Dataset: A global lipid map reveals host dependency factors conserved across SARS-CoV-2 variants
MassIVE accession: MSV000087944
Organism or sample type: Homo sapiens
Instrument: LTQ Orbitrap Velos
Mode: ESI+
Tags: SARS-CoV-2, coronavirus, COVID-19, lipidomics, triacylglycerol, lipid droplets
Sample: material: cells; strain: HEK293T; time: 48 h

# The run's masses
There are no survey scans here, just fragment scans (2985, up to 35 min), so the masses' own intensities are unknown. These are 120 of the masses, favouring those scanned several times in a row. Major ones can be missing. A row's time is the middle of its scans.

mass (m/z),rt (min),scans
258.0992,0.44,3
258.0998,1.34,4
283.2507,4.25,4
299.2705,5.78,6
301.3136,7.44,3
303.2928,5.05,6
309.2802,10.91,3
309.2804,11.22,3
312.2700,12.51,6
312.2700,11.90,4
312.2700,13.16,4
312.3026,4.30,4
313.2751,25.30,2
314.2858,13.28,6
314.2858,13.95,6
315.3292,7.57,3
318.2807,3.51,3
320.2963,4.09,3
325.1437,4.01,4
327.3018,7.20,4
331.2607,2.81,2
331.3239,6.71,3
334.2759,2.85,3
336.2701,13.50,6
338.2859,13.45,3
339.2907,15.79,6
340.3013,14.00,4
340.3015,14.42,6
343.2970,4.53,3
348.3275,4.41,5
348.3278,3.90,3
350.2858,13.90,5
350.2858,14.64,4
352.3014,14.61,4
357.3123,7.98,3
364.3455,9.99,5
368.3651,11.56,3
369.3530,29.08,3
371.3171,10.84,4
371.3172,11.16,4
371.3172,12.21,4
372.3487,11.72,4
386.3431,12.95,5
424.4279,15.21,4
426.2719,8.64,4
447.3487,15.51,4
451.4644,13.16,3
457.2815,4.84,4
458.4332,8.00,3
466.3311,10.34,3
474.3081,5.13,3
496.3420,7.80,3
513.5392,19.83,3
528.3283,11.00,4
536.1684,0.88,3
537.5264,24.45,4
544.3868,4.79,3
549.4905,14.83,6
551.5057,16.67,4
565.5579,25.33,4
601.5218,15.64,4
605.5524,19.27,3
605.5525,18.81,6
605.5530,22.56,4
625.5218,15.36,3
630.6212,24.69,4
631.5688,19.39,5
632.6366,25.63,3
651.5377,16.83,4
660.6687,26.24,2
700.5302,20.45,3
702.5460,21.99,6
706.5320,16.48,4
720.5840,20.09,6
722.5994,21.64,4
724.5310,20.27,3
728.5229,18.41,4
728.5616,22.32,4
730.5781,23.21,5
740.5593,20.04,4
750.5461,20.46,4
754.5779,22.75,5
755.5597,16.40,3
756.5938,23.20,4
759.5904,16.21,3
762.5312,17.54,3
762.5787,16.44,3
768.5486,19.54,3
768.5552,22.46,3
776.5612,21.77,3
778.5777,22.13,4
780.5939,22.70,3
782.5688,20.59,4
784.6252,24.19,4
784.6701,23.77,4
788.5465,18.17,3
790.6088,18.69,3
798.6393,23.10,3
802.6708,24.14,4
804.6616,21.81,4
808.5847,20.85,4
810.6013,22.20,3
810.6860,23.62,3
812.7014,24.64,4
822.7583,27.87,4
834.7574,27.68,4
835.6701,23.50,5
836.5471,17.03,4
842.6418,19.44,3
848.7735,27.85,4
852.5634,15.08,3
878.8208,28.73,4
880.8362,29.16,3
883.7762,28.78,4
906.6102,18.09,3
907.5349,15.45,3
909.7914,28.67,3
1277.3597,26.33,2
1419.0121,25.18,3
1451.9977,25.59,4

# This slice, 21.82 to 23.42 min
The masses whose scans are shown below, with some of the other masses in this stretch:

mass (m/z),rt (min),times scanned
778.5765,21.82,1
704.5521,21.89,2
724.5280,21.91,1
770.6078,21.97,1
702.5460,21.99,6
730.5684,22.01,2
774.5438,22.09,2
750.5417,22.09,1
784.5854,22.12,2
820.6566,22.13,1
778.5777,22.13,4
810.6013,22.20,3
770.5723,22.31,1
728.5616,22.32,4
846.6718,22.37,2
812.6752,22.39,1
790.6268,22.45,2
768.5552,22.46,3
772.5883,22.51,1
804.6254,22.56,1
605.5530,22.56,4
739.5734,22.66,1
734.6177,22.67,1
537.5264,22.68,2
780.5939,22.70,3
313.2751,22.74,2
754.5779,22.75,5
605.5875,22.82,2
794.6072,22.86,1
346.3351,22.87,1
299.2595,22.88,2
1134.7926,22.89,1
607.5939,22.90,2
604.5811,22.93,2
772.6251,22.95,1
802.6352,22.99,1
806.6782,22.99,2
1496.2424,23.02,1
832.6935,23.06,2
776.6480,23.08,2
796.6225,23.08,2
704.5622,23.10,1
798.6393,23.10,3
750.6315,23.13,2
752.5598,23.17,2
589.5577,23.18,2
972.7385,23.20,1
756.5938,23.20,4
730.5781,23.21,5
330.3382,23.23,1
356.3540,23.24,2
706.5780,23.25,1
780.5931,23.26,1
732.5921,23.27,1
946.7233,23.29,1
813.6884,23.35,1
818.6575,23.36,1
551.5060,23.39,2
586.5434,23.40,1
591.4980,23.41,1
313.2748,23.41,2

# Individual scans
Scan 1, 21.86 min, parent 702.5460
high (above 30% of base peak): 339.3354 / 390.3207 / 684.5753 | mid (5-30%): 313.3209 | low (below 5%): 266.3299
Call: Tentative composition C39H77NO7P+. This scan alone may not settle the call. Much of the strong signal is not assigned to this ion.

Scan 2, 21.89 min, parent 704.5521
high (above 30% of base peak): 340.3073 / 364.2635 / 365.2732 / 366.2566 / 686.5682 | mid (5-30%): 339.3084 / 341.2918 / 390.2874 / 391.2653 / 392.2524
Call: A weak lead: PE O-34:2, C39H76NO7P, [M+H]+. What was isolated is the M+2 isotope of that ion.

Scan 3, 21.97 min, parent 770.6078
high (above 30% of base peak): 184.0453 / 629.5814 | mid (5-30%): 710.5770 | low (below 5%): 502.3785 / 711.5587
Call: Tentative composition C44H85NO7P+.

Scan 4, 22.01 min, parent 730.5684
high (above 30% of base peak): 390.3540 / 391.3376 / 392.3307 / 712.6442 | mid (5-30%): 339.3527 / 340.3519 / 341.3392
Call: A weak lead: PE O-36:3, C41H78NO7P, [M+H]+. What was isolated is the M+2 isotope of that ion.

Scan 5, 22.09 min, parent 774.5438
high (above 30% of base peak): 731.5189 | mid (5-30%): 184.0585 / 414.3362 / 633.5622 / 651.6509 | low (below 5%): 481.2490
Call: Tentative composition C43H78NNaO7P+. This scan alone may not settle the call.

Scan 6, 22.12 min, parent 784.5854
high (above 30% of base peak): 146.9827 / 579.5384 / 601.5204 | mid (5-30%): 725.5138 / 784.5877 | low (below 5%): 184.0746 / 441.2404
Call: Tentative composition C42H84NNaO8P+.
Fragment ions: m/z 146.9827 C2H5NaO4P+; m/z 441.2404 C21H39NaO6P+; m/z 579.5384 C37H71O4+; m/z 725.5138 C39H75NaO8P+ (loss of C3H9N); m/z 784.5877 precursor

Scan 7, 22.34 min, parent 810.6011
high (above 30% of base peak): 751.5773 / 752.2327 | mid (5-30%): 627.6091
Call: The ion is C44H86NNaO8P+. This scan alone may not settle the call. Much of the strong signal is not assigned to this ion.

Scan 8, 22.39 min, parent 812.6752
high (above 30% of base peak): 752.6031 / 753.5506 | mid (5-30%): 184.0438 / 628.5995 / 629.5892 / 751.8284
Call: Tentative composition C47H92N2O6P+. What was isolated is the M+1 isotope of that ion.

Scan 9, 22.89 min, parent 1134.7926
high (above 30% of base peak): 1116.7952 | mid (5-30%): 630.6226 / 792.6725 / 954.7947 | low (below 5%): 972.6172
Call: Tentative composition C60H112NO18+. This scan alone may not settle the call.

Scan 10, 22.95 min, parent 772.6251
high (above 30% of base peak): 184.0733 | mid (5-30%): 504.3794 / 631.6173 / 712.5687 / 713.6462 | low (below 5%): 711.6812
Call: [M+H]+ of PC O-36:2, C44H86NO7P (rule-based lipid annotation).
Fragment ions: m/z 184.0733 C5H15NO4P+; m/z 631.6173 C39H84O3P+; m/z 712.5687 C41H79NO6P+ (loss of C3H8O)

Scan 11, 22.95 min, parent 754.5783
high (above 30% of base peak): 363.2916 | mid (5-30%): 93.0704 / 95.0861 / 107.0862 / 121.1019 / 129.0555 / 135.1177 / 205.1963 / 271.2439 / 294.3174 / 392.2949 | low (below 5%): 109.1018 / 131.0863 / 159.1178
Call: The ion is C43H81NO7P+.
Fragment ions: m/z 93.0704 C7H9+; m/z 95.0861 C7H11+; m/z 107.0862 C8H11+; m/z 109.1018 C8H13+; m/z 121.1019 C9H13+; m/z 129.0555 C6H9O3+; m/z 131.0863 C10H11+; m/z 135.1177 C10H15+; m/z 159.1178 C12H15+; m/z 205.1963 C15H25+; m/z 271.2439 C20H31+; m/z 294.3174 C20H40N+; m/z 363.2916 C23H39O3+; m/z 392.2949 C20H43NO4P+

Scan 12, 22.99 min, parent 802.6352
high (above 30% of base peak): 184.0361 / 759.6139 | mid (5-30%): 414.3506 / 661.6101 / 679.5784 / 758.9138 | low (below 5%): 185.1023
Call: Tentative composition C45H89NO8P+.

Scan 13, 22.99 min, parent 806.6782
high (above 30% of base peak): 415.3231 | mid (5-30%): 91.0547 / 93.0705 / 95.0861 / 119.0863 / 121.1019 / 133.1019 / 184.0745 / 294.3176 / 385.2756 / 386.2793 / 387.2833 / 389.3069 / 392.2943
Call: Small ions: 133.1019 C10H13+, 121.1019 C9H13+, 119.0863 C9H11+, 95.0861 C7H11+, 93.0705 C7H9+, 91.0547 C7H7+.

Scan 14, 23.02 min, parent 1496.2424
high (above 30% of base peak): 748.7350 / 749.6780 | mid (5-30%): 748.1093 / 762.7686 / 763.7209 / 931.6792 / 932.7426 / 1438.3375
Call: Tentative composition C84H173N2O14P2+. This ion alone may not settle the call. Much of the strong signal is not assigned to this ion.

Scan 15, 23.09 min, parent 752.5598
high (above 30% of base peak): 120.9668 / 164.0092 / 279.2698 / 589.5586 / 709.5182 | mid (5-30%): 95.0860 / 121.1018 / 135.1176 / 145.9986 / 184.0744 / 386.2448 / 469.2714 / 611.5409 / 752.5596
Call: Tentative composition C41H80NNaO7P+. Likely class: Glycerophospholipids. This scan alone may not settle the call.
Fragment ions: m/z 95.0860 C7H11+; m/z 121.1018 C9H13+; m/z 135.1176 C10H15+; m/z 145.9986 C2H6NNaO3P+; m/z 164.0092 C2H8NNaO4P+; m/z 279.2698 C19H35O+; m/z 386.2448 C18H38NNaO4P+; m/z 469.2714 C23H43NaO6P+; m/z 589.5586 C39H73O3+; m/z 611.5409 C39H72NaO3+; m/z 709.5182 C39H75NaO7P+ (loss of C2H5N); m/z 752.5596 precursor

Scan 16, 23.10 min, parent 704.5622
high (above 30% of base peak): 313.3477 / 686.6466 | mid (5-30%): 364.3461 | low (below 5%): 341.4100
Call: Tentative composition C39H79NO7P+. This scan alone may not settle the call.
Fragment ions: m/z 313.3477 C21H45O+

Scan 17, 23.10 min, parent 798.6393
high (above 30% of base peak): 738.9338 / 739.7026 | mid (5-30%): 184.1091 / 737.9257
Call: Tentative composition C46H89NO7P+. This scan alone may not settle the call. Much of the strong signal is not assigned to this ion.

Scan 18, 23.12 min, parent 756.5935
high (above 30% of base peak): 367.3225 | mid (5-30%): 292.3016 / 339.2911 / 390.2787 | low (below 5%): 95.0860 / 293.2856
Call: The ion is C43H83NO7P+.
Fragment ions: m/z 292.3016 C20H38N+; m/z 339.2911 C21H39O3+; m/z 367.3225 C23H43O3+; m/z 390.2787 C20H41NO4P+

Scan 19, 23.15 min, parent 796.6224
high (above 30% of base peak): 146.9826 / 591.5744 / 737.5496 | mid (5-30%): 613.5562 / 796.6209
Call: Tentative composition C44H88NNaO7P+.
Fragment ions: m/z 146.9826 C2H5NaO4P+; m/z 591.5744 C39H75O3+; m/z 613.5562 C39H74NaO3+; m/z 737.5496 C41H79NaO7P+ (loss of C3H9N); m/z 796.6209 precursor

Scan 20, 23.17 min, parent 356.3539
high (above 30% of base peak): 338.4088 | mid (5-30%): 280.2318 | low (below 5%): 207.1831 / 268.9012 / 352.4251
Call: Tentative composition C22H46NO2+. Much of the strong signal is not assigned to this ion.

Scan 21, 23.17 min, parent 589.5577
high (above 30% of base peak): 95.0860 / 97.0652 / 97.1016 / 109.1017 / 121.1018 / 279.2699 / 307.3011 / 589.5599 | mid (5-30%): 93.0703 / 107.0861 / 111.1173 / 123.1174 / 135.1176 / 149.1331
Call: The ion is C39H73O3+.
Fragment ions: m/z 93.0703 C7H9+; m/z 95.0860 C7H11+; m/z 97.0652 C6H9O+; m/z 97.1016 C7H13+; m/z 107.0861 C8H11+; m/z 109.1017 C8H13+; m/z 111.1173 C8H15+; m/z 121.1018 C9H13+; m/z 123.1174 C9H15+; m/z 135.1176 C10H15+; m/z 149.1331 C11H17+; m/z 279.2699 C19H35O+; m/z 307.3011 C21H39O+; m/z 589.5599 precursor

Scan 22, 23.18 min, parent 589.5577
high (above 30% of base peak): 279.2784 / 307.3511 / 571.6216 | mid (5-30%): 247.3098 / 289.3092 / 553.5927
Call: Tentative composition C39H73O3+. This scan alone may not settle the call. Much of the strong signal is not assigned to this ion.

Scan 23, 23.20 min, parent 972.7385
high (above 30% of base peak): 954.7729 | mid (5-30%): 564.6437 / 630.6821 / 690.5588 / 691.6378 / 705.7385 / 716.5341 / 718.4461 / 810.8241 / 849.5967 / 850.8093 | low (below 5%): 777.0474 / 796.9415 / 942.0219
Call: Tentative composition C54H102NO13+. This scan alone may not settle the call.

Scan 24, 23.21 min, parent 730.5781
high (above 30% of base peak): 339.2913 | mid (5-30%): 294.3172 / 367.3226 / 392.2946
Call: The ion is C41H81NO7P+.
Fragment ions: m/z 294.3172 C20H40N+; m/z 339.2913 C21H39O3+; m/z 367.3226 C23H43O3+; m/z 392.2946 C20H43NO4P+

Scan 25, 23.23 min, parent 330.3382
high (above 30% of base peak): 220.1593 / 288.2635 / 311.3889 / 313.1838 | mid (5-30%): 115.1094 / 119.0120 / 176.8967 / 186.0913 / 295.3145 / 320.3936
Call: Tentative composition C20H44NO2+. Much of the strong signal is not assigned to this ion.

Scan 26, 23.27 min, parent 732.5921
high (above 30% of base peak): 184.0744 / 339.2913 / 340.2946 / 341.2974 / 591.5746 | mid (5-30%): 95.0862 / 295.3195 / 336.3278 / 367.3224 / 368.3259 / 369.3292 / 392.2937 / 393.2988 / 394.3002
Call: Tentative composition C41H83NO7P+.
Fragment ions: m/z 95.0862 C7H11+; m/z 184.0744 C5H15NO4P+; m/z 336.3278 C22H42NO+; m/z 339.2913 C21H39O3+; m/z 367.3224 C23H43O3+; m/z 392.2937 C20H43NO4P+; m/z 591.5746 C39H75O3+

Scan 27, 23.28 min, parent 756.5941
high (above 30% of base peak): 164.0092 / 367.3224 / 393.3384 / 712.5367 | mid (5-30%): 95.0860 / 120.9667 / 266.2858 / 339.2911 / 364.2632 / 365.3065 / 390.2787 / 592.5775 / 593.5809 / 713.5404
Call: The ion is C43H83NO7P+. Likely class: Glycerophospholipids.
Fragment ions: m/z 95.0860 C7H11+; m/z 266.2858 C18H36N+; m/z 339.2911 C21H39O3+; m/z 364.2632 C18H39NO4P+; m/z 365.3065 C23H41O3+; m/z 367.3224 C23H43O3+; m/z 390.2787 C20H41NO4P+; m/z 393.3384 C25H45O3+; m/z 713.5404 C40H76NO7P+•

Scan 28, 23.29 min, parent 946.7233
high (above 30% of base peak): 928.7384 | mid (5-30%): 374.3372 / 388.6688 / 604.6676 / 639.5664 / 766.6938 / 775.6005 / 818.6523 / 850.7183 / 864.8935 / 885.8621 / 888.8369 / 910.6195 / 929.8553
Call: Tentative composition C52H100NO13+. This scan alone may not settle the call.

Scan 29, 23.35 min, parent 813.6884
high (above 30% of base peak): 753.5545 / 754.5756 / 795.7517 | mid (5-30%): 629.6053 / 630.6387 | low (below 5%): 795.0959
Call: Tentative composition C47H94N2O6P+. This scan alone may not settle the call. Much of the strong signal is not assigned to this ion.

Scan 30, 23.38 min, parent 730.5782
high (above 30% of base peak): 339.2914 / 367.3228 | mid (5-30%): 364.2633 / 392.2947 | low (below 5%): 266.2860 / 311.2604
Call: The ion is C41H81NO7P+.
Fragment ions: m/z 266.2860 C18H36N+; m/z 339.2914 C21H39O3+; m/z 364.2633 C18H39NO4P+; m/z 367.3228 C23H43O3+; m/z 392.2947 C20H43NO4P+

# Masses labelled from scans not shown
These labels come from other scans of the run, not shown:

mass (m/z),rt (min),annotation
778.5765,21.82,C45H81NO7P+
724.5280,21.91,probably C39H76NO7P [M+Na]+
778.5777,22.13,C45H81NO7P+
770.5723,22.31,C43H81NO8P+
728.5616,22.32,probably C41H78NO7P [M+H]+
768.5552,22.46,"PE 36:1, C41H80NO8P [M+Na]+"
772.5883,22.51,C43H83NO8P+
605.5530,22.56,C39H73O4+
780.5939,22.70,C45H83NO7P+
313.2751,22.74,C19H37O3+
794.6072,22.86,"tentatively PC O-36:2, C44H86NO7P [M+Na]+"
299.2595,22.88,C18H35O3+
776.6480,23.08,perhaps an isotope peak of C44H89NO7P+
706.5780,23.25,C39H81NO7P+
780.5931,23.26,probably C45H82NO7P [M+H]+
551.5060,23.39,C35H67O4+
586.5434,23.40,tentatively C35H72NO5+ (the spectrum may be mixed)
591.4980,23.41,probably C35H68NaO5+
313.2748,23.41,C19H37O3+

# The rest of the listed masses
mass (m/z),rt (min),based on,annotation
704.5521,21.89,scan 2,perhaps an isotope peak of C39H77NO7P+
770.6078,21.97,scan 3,tentatively C44H85NO7P+
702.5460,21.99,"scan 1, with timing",probably [M+H]+ of the molecule that gives 724.5280 (C39H76NO7P)
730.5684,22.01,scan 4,perhaps an isotope peak of C41H79NO7P+
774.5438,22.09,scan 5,tentatively C43H78NNaO7P+
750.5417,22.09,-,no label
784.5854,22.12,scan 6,tentatively C42H84NNaO8P+
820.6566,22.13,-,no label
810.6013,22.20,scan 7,probably C44H86NNaO8P+ (the spectrum may be mixed)
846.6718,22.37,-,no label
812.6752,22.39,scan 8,perhaps an isotope peak of C47H92N2O6P+
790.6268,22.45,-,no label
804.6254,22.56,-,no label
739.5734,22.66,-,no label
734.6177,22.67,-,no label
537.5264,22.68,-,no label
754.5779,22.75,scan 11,C43H81NO7P+
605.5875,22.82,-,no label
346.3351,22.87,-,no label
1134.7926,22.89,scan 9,tentatively C60H112NO18+
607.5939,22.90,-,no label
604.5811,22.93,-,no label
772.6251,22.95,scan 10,"PC O-36:2, C44H86NO7P [M+H]+"
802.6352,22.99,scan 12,tentatively C45H89NO8P+
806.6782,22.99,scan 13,no label
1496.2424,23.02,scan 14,tentatively C84H173N2O14P2+ (the spectrum may be mixed)
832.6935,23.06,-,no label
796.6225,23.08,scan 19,tentatively C44H88NNaO7P+
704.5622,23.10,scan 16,tentatively C39H79NO7P+
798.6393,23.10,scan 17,tentatively C46H89NO7P+ (the spectrum may be mixed)
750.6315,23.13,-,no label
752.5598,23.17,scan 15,tentatively C41H80NNaO7P+
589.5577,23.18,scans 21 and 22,C39H73O3+
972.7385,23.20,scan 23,tentatively C54H102NO13+
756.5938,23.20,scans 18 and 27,C43H83NO7P+
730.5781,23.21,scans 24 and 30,C41H81NO7P+
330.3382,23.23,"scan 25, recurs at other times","tentatively C20H44NO2+ (the spectrum may be mixed) (perhaps background, or a peak's tail)"
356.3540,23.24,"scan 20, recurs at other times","tentatively C22H46NO2+ (the spectrum may be mixed) (perhaps background, or a peak's tail)"
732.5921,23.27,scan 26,tentatively C41H83NO7P+
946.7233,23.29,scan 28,tentatively C52H100NO13+
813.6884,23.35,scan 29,tentatively C47H94N2O6P+ (the spectrum may be mixed)
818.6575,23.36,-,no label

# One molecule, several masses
- At 21.91 min, 2 masses probably come from one molecule, C39H76NO7P: 724.5280 [M+Na]+ and 702.5460 [M+H]+.